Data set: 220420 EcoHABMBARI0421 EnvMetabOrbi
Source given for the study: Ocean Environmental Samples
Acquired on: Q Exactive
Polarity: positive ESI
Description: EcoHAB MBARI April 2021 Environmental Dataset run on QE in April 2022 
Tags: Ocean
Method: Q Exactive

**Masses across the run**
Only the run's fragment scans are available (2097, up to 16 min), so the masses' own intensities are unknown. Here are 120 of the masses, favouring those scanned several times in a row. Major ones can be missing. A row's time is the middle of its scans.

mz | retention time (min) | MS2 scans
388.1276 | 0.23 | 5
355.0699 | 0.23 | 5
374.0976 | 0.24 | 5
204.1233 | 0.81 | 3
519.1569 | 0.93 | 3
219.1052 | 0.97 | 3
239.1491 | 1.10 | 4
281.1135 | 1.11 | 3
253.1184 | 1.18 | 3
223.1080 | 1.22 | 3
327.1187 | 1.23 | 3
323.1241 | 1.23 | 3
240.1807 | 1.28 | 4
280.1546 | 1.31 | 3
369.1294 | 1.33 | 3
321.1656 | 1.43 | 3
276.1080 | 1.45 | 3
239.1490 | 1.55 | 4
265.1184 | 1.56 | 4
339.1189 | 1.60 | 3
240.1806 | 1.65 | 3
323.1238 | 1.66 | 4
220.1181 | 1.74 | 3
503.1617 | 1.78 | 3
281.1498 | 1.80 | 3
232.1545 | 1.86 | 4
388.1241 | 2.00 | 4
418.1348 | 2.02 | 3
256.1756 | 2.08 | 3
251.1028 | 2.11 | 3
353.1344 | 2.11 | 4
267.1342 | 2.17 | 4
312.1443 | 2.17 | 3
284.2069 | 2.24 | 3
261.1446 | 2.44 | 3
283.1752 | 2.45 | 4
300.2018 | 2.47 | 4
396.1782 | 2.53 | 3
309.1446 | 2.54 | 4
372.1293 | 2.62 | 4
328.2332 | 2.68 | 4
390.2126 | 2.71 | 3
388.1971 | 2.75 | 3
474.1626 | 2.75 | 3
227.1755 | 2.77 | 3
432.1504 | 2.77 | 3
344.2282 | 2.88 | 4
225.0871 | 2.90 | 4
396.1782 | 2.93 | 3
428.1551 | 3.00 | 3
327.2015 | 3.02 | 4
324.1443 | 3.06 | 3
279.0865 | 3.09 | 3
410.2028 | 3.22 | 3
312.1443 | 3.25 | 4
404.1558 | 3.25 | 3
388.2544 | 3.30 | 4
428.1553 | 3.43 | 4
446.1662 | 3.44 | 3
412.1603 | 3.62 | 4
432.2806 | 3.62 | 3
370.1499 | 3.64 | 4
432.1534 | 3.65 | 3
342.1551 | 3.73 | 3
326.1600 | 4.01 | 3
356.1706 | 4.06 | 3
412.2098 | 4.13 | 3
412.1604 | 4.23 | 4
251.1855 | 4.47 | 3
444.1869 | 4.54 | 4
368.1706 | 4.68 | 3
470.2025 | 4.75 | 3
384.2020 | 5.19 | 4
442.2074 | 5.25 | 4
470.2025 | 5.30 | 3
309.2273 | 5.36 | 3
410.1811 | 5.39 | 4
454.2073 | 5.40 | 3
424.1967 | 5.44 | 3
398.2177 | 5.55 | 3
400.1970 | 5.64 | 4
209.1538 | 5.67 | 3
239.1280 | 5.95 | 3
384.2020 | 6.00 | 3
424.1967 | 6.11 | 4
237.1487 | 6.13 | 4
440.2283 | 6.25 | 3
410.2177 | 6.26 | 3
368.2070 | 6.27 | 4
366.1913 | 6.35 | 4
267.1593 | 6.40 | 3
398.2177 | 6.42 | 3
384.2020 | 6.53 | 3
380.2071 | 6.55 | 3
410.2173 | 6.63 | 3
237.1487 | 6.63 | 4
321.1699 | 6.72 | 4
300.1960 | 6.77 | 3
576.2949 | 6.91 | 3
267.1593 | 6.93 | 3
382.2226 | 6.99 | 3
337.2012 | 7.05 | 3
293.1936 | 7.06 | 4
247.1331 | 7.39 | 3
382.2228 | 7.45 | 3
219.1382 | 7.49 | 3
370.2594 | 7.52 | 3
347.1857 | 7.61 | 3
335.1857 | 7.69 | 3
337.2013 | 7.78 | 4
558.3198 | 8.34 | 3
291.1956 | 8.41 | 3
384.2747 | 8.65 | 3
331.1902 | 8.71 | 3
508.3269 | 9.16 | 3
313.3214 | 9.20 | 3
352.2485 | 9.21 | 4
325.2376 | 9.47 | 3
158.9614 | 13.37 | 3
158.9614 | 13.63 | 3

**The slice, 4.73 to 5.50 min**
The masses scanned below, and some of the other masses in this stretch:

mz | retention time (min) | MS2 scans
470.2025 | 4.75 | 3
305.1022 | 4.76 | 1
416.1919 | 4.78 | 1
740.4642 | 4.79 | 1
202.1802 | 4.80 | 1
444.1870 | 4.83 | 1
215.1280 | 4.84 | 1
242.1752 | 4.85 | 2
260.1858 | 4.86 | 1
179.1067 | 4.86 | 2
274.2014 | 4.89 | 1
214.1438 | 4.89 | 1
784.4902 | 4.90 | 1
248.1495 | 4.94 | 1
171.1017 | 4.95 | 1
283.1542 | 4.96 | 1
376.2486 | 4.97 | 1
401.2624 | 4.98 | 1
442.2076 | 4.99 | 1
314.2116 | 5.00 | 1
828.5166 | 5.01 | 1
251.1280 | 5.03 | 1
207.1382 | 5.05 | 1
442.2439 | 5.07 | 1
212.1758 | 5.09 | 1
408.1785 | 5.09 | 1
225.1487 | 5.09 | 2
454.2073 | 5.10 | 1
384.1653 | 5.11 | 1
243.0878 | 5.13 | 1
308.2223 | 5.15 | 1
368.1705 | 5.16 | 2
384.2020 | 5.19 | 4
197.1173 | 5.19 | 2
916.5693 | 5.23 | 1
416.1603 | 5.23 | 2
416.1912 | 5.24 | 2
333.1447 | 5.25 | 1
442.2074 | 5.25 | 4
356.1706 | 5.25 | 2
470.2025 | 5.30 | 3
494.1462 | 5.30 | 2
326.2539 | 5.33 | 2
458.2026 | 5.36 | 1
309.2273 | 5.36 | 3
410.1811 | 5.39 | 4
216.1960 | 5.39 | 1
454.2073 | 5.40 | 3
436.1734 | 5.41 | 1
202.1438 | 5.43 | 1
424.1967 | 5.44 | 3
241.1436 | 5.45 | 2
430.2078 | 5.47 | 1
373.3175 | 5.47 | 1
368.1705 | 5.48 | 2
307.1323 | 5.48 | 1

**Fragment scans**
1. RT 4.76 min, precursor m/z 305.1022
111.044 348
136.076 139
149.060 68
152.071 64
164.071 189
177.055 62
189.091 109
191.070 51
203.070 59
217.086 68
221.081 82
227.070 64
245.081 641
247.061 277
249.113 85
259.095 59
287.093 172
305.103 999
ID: Composition C16H17O6+; not identified further. (p = 0.99).
Annotated peaks:
  111.044 C6H7O2+
  149.060 C9H9O2+
  177.055 C10H9O3+
  189.091 C12H13O2+
  191.070 C11H11O3+
  203.070 C12H11O3+
  217.086 C13H13O3+ loss of C3H4O3
  221.081 C12H13O4+ loss of C4H4O2
  227.070 C14H11O3+ loss of C2H6O3
  245.081 C14H13O4+ loss of C2H4O2
  247.061 C13H11O5+ loss of C3H6O
  249.113 C14H17O4+ loss of C2O2
  287.093 C16H15O5+ loss of H2O
  305.103 C16H17O6+ precursor

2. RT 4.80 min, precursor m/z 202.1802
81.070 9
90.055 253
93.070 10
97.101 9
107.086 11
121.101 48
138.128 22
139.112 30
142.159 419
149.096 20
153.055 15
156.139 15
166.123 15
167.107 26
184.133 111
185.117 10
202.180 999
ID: Likely formula C11H23NO2 ([M+H]+, ion C11H24NO2+). (p = 0.95). Likely class: Carboxylic acids and derivatives.
Annotated peaks:
  90.055 C3H8NO2+
  121.101 C9H13+
  138.128 C9H16N+
  139.112 C9H15O+
  142.159 C9H20N+ loss of C2H4O2
  202.180 C11H24NO2+ precursor

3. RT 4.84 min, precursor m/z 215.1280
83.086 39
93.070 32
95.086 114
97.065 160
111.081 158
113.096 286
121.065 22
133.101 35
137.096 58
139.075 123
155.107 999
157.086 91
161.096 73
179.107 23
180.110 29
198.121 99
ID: Composition C11H19O4+; not identified further. (p = 1.00).
Annotated peaks:
  95.086 C7H11+
  97.065 C6H9O+
  111.081 C7H11O+
  113.096 C7H13O+
  137.096 C9H13O+ loss of C2H6O3
  139.075 C8H11O2+ loss of C3H8O2
  155.107 C9H15O2+ loss of C2H4O2
  157.086 C8H13O3+ loss of C3H6O
  161.096 C11H13O+ loss of 3 H2O

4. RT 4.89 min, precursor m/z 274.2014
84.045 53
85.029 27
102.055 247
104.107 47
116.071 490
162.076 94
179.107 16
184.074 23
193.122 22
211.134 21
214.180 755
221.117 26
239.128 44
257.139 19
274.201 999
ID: Likely formula C14H27NO4 ([M+H]+, ion C14H28NO4+). (p = 0.98).
Annotated peaks:
  84.045 C4H6NO+
  102.055 C4H8NO2+
  104.107 C5H14NO+
  116.071 C5H10NO2+
  162.076 C6H12NO4+
  214.180 C12H24NO2+ loss of C2H4O2
  274.201 C14H28NO4+ precursor
Ranked candidates for C14H27NO4 [M+H]+:
  3-[2-carboxyethyl(octyl)amino]propanoic acid, CCCCCCCCN(CCC(=O)O)CCC(=O)O 0.36
  3-[2-carboxyethyl(2-ethylhexyl)amino]propanoic acid, CCCCC(CC)CN(CCC(=O)O)CCC(=O)O 0.18
  other 0.46

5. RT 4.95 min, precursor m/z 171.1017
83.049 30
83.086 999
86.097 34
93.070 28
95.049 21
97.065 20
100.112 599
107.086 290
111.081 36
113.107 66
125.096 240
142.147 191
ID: Likely formula C9H14O3 ([M+H]+, ion C9H15O3+). (p = 0.88).
Annotated peaks:
  83.086 C6H11+ loss of C3H4O3
  107.086 C8H11+ loss of CH2O2 + H2O
  125.096 C8H13O+ loss of CH2O2

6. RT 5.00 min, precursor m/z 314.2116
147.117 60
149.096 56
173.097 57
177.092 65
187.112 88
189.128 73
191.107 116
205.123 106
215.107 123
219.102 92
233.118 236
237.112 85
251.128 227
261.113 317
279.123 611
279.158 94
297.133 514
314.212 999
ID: Small ions: 149.096 C10H13O+, 147.117 C11H15+. Formula: undetermined. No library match.

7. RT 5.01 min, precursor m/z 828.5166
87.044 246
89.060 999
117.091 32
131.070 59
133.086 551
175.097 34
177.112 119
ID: Likely OCCOCCOCCOCCOCCOCCOCCOCCOCCOCCOCCOCCOCCOCCOCCOCCOCCOCCO (C36H74O19, [M+NH4]+). (p = 0.70).
Annotated peaks:
  87.044 C4H7O2+
  89.060 C4H9O2+ (piece *CCOCCO)
  131.070 C6H11O3+
  133.086 C6H13O3+ (piece *CCOCCOCCO)
  177.112 C8H17O4+ (piece *CCOCCOCCOCCO)
Ranked candidates for C36H74O19 [M+NH4]+:
  OCCOCCOCCOCCOCCOCCOCCOCCOCCOCCOCCOCCOCCOCCOCCOCCOCCOCCO 0.70
  other 0.30

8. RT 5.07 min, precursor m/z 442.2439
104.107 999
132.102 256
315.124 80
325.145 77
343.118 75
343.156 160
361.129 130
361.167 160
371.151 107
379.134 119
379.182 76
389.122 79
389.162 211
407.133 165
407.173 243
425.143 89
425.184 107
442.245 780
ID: Small ions: 132.102 C6H14NO2+, 104.107 C5H14NO+. Often a marker: 104.107 (choline); isomers are possible. Formula: undetermined. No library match.

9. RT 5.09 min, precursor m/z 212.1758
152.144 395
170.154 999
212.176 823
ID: Likely formula C11H21N3O ([M+H]+, ion C11H22N3O+). (p = 0.82).
Annotated peaks:
  152.144 C10H18N+ loss of CH4N2O
  170.154 C10H20NO+ loss of CH2N2
  212.176 C11H22N3O+ precursor

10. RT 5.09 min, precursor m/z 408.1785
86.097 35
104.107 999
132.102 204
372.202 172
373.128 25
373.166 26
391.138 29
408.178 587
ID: Best ion formula, uncertain: C22H27NNaO5+. Another ion of the same compound would help confirm this. (p = 0.78).
Annotated peaks:
  104.107 C5H14NO+
  132.102 C6H14NO2+
  408.178 C22H27NNaO5+ precursor

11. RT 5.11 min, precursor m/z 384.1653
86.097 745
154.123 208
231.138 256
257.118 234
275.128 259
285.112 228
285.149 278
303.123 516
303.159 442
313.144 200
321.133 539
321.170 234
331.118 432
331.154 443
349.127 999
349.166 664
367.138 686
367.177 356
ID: Composition C18H26NO8+; not identified further. (p = 1.00).
Annotated peaks:
  154.123 C9H16NO+
  231.138 C15H19O2+
  257.118 C16H17O3+
  275.128 C16H19O4+
  285.112 C17H17O4+
  303.123 C17H19O5+
  321.133 C17H21O6+ loss of CH5NO2
  331.118 C18H19O6+ loss of 2 H2O + NH3
  367.138 C18H23O8+ loss of NH3

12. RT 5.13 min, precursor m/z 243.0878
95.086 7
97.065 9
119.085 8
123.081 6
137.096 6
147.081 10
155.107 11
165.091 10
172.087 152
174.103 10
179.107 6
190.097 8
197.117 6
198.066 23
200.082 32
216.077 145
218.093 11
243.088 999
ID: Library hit: lumichrome; C12H10N4O2; [M+H]+; Cc1cc2nc3nc(O)nc(O)c3nc2cc1C.
Annotated peaks:
  172.087 C10H10N3+ loss of C2HNO2
  198.066 C11H8N3O+ loss of CH3NO
  200.082 C11H10N3O+ loss of HNCO
  216.077 C11H10N3O2+ loss of HCN
  243.088 C12H11N4O2+ precursor

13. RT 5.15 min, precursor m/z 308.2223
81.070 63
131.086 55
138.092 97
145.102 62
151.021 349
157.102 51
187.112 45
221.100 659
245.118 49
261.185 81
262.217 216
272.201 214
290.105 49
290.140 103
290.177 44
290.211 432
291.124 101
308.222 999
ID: Composition C18H30NO3+; not identified further.

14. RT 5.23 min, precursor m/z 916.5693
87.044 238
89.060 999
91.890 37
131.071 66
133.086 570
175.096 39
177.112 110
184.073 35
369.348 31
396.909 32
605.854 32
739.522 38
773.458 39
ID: Likely OCCOCCOCCOCCOCCOCCOCCOCCOCCOCCOCCOCCOCCOCCOCCOCCOCCOCCOCCOCCO (C40H82O21, [M+NH4]+). (p = 0.76).
Annotated peaks:
  87.044 C4H7O2+
  89.060 C4H9O2+ (piece *CCOCCO)
  131.071 C6H11O3+
  133.086 C6H13O3+ (piece *CCOCCOCCO)
  177.112 C8H17O4+ (piece *CCOCCOCCOCCO)
Ranked candidates for C40H82O21 [M+NH4]+:
  OCCOCCOCCOCCOCCOCCOCCOCCOCCOCCOCCOCCOCCOCCOCCOCCOCCOCCOCCOCCO 0.76
  other 0.24

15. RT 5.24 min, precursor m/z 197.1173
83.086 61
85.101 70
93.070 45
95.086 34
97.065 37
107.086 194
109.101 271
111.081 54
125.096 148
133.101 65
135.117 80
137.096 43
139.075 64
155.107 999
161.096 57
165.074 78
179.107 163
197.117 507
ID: Composition C11H17O3+; not identified further. (p = 1.00).
Annotated peaks:
  83.086 C6H11+
  85.101 C6H13+
  93.070 C7H9+
  107.086 C8H11+ loss of C3H6O3
  109.101 C8H13+ loss of C3H4O3
  111.081 C7H11O+ loss of C4H6O2
  125.096 C8H13O+ loss of C3H4O2
  133.101 C10H13+ loss of CH2O2 + H2O
  135.117 C10H15+ loss of CH2O3
  137.096 C9H13O+ loss of C2H4O2
  139.075 C8H11O2+ loss of C3H6O
  155.107 C9H15O2+ loss of C2H2O
  161.096 C11H13O+ loss of 2 H2O
  179.107 C11H15O2+ loss of H2O
  197.117 C11H17O3+ precursor

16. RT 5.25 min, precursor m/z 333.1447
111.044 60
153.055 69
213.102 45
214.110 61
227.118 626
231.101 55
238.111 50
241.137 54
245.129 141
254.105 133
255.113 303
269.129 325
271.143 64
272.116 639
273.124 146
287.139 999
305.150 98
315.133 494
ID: Likely formula C17H20N2O5 ([M+H]+, ion C17H21N2O5+). (p = 0.95).
Annotated peaks:
  111.044 C6H7O2+
  153.055 C8H9O3+
  213.102 C13H13N2O+
  227.118 C14H15N2O+
  231.101 C14H15O3+
  245.129 C14H17N2O2+ loss of C3H4O3
  254.105 C15H14N2O2+•
  255.113 C15H15N2O2+ loss of C2H6O3
  269.129 C16H17N2O2+ loss of CH2O2 + H2O
  272.116 C15H16N2O3+•
  273.124 C15H17N2O3+ loss of C2H4O2
  287.139 C16H19N2O3+ loss of CH2O2
  305.150 C16H21N2O4+ loss of CO

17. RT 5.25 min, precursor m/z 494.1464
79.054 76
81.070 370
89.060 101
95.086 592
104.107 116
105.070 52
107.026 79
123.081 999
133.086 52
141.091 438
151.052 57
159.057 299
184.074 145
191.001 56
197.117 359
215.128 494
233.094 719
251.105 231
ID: Small ions: 141.091 C8H13O2+, 133.086 C6H13O3+, 123.081 C8H11O+, 105.070 C8H9+, 104.107 C5H14NO+, 95.086 C7H11+, 89.060 C4H9O2+, 81.070 C6H9+, 79.054 C6H7+. Formula: undetermined. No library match.

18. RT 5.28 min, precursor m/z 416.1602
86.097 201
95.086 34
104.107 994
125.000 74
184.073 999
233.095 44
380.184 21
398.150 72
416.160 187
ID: Small ions: 104.107 C5H14NO+, 86.097 C5H12N+. Often a marker: 104.107 (choline); isomers are possible. Tentative formulas, best first: C15H32NO8P2+ 0.40. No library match.

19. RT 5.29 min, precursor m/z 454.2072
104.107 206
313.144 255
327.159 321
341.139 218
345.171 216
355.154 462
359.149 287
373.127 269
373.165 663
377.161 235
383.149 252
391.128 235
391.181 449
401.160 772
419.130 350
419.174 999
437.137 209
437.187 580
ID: Composition C22H32NO9+; not identified further. (p = 0.99).
Annotated peaks:
  313.144 C19H21O4+
  327.159 C20H23O4+
  341.139 C20H21O5+
  345.171 C20H25O5+
  355.154 C21H23O5+
  359.149 C20H23O6+
  373.165 C21H25O6+
  383.149 C22H23O6+
  401.160 C22H25O7+ loss of 2 H2O + NH3

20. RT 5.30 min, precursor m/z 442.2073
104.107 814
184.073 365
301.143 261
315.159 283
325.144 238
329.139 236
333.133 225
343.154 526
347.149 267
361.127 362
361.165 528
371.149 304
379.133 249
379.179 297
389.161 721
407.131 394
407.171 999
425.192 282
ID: Precursor loses H2O + NH3 to 407.171. Small ions: 104.107 C5H14NO+. Often a marker: 104.107 (choline); isomers are possible. Formula: undetermined. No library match.

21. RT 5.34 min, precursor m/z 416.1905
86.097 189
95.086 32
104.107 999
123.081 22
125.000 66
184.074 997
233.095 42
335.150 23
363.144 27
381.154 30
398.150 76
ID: Small ions: 104.107 C5H14NO+, 86.097 C5H12N+. Often a marker: 104.107 (choline); isomers are possible. Formula: undetermined. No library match.

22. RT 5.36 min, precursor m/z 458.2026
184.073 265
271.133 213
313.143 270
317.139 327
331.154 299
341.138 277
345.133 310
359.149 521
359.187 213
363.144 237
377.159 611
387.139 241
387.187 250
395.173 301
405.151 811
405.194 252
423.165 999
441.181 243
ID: Likely formula C21H28O10 ([M+NH4]+, ion C21H32NO10+). (p = 0.95).
Annotated peaks:
  313.143 C19H21O4+
  317.139 C18H21O5+
  331.154 C19H23O5+
  345.133 C19H21O6+
  359.149 C20H23O6+
  363.144 C19H23O7+
  377.159 C20H25O7+
  423.165 C21H27O9+ loss of H2O + NH3

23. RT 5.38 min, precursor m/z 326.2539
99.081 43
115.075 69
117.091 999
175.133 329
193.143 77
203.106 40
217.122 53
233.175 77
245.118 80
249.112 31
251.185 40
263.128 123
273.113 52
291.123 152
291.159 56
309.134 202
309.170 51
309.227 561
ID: Likely formula C15H32O6 ([M+NH4]+, ion C15H36NO6+). (p = 1.00). Likely class: Organooxygen compounds.
Annotated peaks:
  99.081 C6H11O+
  115.075 C6H11O2+
  117.091 C6H13O2+
  175.133 C9H19O3+
  193.143 C9H21O4+
  233.175 C12H25O4+
  251.185 C12H27O5+ loss of C3H9NO
  309.227 C15H33O6+ loss of NH3

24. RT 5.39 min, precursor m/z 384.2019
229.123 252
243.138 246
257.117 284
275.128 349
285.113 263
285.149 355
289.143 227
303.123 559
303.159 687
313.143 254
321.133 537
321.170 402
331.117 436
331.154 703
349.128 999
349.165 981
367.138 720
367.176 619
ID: Likely formula C19H26O7 ([M+NH4]+, ion C19H30NO7+). (p = 0.98).
Annotated peaks:
  243.138 C16H19O2+
  257.117 C16H17O3+
  275.128 C16H19O4+
  285.113 C17H17O4+
  285.149 C18H21O3+
  289.143 C17H21O4+
  303.123 C17H19O5+
  303.159 C18H23O4+
  313.143 C19H21O4+
  321.133 C17H21O6+
  321.170 C18H25O5+ loss of CH5NO2
  331.154 C19H23O5+ loss of 2 H2O + NH3
  349.165 C19H25O6+ loss of H2O + NH3
  367.176 C19H27O7+ loss of NH3

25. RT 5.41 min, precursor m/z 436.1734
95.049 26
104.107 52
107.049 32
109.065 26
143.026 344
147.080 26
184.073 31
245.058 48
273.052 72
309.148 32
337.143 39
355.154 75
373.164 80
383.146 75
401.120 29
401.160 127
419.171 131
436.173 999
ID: Best ion formula, uncertain: C20H31KNO7+. Another ion of the same compound would help confirm this. (p = 0.79).
Annotated peaks:
  95.049 C6H7O+
  104.107 C5H14NO+
  107.049 C7H7O+
  109.065 C7H9O+
  143.026 C8H8K+
  147.080 C10H11O+
  245.058 C12H14KO3+
  273.052 C13H14KO4+
  337.143 C19H24KNO2+•
  355.154 C19H26KNO3+•
  383.146 C17H28KO7+ loss of C3H3N
  401.160 C20H28KNO5+•
  419.171 C20H30KNO6+•
  436.173 C20H31KNO7+ precursor

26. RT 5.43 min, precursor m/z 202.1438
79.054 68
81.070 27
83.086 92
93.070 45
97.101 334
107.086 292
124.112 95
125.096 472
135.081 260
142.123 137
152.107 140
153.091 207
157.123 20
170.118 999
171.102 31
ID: Composition C10H20NO3+; not identified further. (p = 1.00). Likely class: Fatty Acyls.
Annotated peaks:
  79.054 C6H7+
  83.086 C6H11+
  93.070 C7H9+
  97.101 C7H13+
  107.086 C8H11+
  124.112 C8H14N+ loss of C2H6O3
  125.096 C8H13O+ loss of C2H7NO2
  135.081 C9H11O+
  142.123 C8H16NO+ loss of C2H4O2
  152.107 C9H14NO+
  153.091 C9H13O2+
  170.118 C9H16NO2+ loss of CH4O

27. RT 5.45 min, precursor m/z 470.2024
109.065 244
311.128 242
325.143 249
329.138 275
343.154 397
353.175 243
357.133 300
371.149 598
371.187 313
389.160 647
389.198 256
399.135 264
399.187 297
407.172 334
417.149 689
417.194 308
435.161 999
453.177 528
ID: Likely formula C22H28O10 ([M+NH4]+, ion C22H32NO10+). (p = 0.93).
Annotated peaks:
  109.065 C7H9O+
  311.128 C19H19O4+
  325.143 C20H21O4+
  329.138 C19H21O5+
  343.154 C20H23O5+
  357.133 C20H21O6+
  371.149 C21H23O6+
  389.160 C21H25O7+
  407.172 C21H27O8+ loss of CH5NO2
  453.177 C22H29O10+ loss of NH3

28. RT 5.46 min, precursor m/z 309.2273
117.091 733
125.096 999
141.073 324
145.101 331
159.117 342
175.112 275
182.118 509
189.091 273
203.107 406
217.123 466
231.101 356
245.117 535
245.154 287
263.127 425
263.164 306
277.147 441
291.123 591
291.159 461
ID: Comes out with scan 23, and together they fit one molecule, C15H32O6, as [M+NH4]+ there and [M+H]+ here. The ion is then C15H33O6+.

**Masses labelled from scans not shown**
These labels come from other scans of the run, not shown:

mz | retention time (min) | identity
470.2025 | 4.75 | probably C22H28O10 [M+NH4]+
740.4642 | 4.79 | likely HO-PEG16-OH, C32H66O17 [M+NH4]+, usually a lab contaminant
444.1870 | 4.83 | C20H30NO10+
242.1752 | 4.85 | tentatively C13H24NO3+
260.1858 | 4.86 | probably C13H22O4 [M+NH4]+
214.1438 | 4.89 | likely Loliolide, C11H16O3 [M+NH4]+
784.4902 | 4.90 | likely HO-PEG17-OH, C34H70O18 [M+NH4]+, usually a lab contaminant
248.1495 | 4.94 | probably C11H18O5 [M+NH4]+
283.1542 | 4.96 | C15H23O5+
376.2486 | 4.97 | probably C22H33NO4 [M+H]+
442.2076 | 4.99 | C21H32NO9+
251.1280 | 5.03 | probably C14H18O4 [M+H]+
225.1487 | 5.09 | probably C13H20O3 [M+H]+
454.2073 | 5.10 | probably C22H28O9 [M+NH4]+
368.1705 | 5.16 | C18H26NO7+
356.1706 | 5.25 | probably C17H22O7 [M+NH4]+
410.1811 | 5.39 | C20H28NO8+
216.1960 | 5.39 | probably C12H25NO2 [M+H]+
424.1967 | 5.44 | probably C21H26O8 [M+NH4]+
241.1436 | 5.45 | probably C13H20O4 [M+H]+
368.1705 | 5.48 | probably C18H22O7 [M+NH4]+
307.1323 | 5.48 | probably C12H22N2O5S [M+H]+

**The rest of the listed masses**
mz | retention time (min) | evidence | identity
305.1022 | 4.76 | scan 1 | C16H17O6+
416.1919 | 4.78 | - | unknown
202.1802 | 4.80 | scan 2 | probably C11H23NO2 [M+H]+
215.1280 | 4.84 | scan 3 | C11H19O4+
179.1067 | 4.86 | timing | probably [M+H-H2O]+ of the molecule that gives 214.1438 (likely Loliolide)
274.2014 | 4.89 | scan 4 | probably C14H27NO4 [M+H]+
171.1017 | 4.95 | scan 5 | probably C9H14O3 [M+H]+
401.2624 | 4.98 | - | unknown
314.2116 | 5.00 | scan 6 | unknown
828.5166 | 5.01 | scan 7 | likely OCCOCCOCCOCCOCCOCCOCCOCCOCCOCCOCCOCCOCCOCCOCCOCCOCCOCCO, C36H74O19 [M+NH4]+, usually a lab contaminant
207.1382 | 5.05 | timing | probably [M+H-H2O]+ of the molecule that gives 225.1487 (C13H20O3)
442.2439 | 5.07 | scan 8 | unknown
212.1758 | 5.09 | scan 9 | probably C11H21N3O [M+H]+
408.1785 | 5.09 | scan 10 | tentatively C22H27NNaO5+
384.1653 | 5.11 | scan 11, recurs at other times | C18H26NO8+ (perhaps background, or a peak's tail)
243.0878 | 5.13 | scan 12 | putatively lumichrome, C12H10N4O2 [M+H]+
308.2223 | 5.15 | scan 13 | probably C18H30NO3+
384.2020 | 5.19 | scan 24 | probably C19H26O7 [M+NH4]+
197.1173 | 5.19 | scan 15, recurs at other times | C11H17O3+ (perhaps background, or a peak's tail)
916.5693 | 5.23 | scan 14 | likely OCCOCCOCCOCCOCCOCCOCCOCCOCCOCCOCCOCCOCCOCCOCCOCCOCCOCCOCCOCCO, C40H82O21 [M+NH4]+, usually a lab contaminant
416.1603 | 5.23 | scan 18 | unknown
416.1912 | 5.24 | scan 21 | unknown
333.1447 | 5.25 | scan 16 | probably C17H20N2O5 [M+H]+
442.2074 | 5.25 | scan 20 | unknown
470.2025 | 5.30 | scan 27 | probably C22H28O10 [M+NH4]+
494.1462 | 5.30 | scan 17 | unknown
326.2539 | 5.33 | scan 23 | probably C15H32O6 [M+NH4]+
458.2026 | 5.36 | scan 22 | probably C21H28O10 [M+NH4]+
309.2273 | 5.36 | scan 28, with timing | probably [M+H]+ of the molecule that gives 326.2539 (C15H32O6)
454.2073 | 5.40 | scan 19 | C22H32NO9+
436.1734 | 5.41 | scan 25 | tentatively C20H31KNO7+
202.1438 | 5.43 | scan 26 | C10H20NO3+
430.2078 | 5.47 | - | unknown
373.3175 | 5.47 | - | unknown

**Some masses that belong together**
- At 4.89 min, 2 masses probably come from one molecule, likely Loliolide (C11H16O3): 214.1438 [M+NH4]+ and 179.1067 [M+H-H2O]+.
- At 5.09 min, 2 masses probably come from one molecule, C13H20O3: 225.1487 [M+H]+ and 207.1382 [M+H-H2O]+.
- At 5.33 min, 2 masses probably come from one molecule, C15H32O6: 326.2539 [M+NH4]+ and 309.2273 [M+H]+.